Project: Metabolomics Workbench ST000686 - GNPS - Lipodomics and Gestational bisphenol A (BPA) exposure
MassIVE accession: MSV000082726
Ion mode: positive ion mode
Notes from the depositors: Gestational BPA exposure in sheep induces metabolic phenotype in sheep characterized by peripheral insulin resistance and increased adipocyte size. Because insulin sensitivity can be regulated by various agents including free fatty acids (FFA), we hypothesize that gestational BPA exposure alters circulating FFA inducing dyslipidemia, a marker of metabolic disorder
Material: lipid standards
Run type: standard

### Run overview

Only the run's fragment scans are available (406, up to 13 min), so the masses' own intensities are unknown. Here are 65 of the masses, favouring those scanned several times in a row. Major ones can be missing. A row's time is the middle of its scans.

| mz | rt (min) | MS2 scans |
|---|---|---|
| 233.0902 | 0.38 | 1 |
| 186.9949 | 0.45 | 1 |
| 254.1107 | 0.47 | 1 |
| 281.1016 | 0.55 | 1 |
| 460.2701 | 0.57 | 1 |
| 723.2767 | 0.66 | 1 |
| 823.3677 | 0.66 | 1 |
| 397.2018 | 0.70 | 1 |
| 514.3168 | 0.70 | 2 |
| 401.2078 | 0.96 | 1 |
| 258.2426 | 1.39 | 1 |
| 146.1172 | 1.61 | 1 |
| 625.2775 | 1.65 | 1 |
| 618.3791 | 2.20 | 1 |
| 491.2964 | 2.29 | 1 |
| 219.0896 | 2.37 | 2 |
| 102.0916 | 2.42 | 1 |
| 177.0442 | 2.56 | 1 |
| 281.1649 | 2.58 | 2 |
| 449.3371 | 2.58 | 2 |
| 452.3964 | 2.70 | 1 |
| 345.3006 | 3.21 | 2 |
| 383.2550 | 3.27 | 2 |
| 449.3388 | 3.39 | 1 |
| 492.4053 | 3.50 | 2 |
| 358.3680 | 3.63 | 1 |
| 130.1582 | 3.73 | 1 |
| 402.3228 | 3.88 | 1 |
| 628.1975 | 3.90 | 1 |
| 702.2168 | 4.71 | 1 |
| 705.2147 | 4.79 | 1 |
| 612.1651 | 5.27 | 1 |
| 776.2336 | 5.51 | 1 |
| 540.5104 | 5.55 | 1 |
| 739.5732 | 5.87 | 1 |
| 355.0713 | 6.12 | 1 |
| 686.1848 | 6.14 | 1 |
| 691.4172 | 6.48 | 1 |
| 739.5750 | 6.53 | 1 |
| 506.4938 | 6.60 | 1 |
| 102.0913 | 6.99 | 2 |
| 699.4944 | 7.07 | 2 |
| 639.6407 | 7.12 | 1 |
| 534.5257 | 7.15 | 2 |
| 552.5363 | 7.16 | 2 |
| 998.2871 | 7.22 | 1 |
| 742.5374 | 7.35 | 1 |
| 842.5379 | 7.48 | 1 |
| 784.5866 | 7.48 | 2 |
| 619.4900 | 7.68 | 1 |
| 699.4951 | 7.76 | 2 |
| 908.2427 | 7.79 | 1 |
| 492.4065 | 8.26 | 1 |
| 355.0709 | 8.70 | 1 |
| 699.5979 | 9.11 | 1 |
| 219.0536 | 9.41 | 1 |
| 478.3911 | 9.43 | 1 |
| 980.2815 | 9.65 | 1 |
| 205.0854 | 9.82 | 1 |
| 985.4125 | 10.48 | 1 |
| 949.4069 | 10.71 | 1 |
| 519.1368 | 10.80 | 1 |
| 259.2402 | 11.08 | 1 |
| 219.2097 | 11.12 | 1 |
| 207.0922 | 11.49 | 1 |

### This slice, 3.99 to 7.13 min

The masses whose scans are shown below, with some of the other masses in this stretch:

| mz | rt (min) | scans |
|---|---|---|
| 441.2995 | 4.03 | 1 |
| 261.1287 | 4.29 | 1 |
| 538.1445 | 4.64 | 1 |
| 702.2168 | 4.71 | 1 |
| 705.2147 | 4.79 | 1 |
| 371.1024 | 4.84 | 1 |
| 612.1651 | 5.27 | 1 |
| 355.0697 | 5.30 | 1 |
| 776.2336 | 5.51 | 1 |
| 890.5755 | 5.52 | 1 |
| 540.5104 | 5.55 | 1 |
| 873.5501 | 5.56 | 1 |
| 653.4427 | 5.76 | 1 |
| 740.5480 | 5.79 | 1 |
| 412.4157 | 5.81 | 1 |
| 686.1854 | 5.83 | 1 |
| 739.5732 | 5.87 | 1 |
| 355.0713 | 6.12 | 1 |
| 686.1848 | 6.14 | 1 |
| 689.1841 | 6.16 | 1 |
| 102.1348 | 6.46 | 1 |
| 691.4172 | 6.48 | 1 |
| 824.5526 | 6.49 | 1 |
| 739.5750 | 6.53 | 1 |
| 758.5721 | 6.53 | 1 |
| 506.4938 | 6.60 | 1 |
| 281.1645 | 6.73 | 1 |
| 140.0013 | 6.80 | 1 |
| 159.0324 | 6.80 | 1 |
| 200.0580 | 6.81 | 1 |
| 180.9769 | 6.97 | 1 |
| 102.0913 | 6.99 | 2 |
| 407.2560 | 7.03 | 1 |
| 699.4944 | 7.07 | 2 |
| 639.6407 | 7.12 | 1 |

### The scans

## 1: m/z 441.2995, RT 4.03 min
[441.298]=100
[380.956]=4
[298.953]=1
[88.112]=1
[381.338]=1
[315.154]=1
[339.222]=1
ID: The ion is C26H42NaO4+. Another ion of the same compound would help confirm this.

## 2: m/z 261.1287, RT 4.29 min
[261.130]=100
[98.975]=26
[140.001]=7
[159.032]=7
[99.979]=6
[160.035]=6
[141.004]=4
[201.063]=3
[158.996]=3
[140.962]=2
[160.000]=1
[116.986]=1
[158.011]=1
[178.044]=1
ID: Likely calcium adduct ion: CaC10H25N2OS+.

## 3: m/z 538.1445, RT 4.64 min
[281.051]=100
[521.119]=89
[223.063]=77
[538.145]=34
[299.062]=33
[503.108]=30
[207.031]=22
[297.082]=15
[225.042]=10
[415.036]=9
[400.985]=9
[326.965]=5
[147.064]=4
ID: Neutral losses: NH3 to 521.119, H2O + NH3 to 503.108. Formula: undetermined. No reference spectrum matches.

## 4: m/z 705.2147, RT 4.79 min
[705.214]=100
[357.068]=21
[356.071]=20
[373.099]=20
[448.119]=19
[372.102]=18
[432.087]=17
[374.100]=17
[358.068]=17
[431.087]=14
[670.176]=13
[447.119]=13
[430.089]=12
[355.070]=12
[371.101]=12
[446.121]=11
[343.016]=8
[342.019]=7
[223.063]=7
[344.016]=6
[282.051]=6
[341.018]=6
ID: Neutral losses: H2O + NH3 to 670.176. Formula: undetermined. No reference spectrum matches.

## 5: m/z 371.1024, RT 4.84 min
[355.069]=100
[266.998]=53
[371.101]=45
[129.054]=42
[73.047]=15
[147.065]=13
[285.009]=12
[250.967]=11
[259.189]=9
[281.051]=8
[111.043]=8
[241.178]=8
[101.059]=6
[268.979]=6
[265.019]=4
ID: Likely siloxane background ion.

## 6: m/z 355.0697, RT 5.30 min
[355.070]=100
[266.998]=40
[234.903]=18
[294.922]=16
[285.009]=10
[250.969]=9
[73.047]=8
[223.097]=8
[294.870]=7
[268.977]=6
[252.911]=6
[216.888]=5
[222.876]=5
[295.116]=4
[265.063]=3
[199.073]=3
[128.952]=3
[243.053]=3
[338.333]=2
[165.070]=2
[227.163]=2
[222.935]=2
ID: Likely siloxane background ion.

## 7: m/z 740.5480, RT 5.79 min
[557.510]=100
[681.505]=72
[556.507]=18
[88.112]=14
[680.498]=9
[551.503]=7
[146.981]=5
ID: By mass alone: 88.112 C5H14N+. Ranked ion formulas (unconfirmed): C45H74NO7+, score 0.20. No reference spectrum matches.

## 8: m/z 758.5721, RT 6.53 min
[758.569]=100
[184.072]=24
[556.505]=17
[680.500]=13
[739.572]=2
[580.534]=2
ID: Likely formula C42H80NO8P ([M+H]+, ion C42H81NO8P+). Likely class: Glycerophospholipids.
Peak assignments: 758.569 precursor; 680.500 C39H71NO6P+; 556.505 C37H66NO2+; 184.072 C5H15NO4P+

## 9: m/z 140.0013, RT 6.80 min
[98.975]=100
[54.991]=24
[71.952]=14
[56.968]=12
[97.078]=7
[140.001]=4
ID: Likely inorganic or metal-containing ion.

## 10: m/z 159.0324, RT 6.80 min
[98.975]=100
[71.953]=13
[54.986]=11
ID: Likely inorganic or metal-containing ion.

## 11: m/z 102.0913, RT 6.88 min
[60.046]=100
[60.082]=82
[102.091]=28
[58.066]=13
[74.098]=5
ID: Best ion formula, uncertain: C5H12NO+.

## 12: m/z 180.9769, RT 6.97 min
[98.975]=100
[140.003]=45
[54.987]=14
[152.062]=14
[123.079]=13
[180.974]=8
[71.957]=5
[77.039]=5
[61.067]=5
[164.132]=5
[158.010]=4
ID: Likely inorganic or metal-containing ion.

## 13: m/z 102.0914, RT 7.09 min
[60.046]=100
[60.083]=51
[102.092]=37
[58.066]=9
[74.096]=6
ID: Best ion formula, uncertain: C5H12NO+.

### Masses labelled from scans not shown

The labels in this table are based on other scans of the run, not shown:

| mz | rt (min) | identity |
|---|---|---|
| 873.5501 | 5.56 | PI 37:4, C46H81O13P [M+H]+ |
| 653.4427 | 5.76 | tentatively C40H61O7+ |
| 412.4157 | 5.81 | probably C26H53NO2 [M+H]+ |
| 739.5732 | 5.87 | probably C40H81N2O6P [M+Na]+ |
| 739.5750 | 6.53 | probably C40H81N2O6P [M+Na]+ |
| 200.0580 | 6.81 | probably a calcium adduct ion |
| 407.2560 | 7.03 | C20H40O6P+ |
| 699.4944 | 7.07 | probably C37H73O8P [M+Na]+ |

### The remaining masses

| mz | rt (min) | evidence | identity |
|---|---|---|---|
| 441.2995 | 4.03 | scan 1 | probably C26H42NaO4+ |
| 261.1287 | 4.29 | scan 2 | probably a calcium adduct ion |
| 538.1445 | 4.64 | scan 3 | not assigned |
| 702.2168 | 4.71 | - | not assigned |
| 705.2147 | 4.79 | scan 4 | not assigned |
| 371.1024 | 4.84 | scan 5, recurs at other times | probably a siloxane background ion (perhaps background, or a peak's tail) |
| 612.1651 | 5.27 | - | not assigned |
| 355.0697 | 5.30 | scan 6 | probably a siloxane background ion |
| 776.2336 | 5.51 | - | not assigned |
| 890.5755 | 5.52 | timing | probably [M+NH4]+ of the molecule that gives 873.5501 (PI 37:4) |
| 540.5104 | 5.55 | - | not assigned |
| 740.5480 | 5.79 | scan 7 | not assigned |
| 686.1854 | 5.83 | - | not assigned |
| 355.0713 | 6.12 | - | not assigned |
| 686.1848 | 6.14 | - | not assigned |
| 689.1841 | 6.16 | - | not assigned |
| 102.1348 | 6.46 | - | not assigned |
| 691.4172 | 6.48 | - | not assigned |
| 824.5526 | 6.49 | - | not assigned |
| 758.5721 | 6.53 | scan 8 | probably C42H80NO8P [M+H]+ |
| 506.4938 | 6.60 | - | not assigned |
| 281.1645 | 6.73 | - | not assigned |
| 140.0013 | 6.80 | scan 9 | probably an inorganic or metal-containing ion |
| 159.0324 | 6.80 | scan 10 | probably an inorganic or metal-containing ion |
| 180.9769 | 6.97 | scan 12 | probably an inorganic or metal-containing ion |
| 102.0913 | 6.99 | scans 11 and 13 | tentatively C5H12NO+ |
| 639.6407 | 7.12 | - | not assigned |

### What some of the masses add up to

- At 5.56 min, 2 masses probably come from one molecule, PI 37:4 (C46H81O13P): 873.5501 [M+H]+ and 890.5755 [M+NH4]+.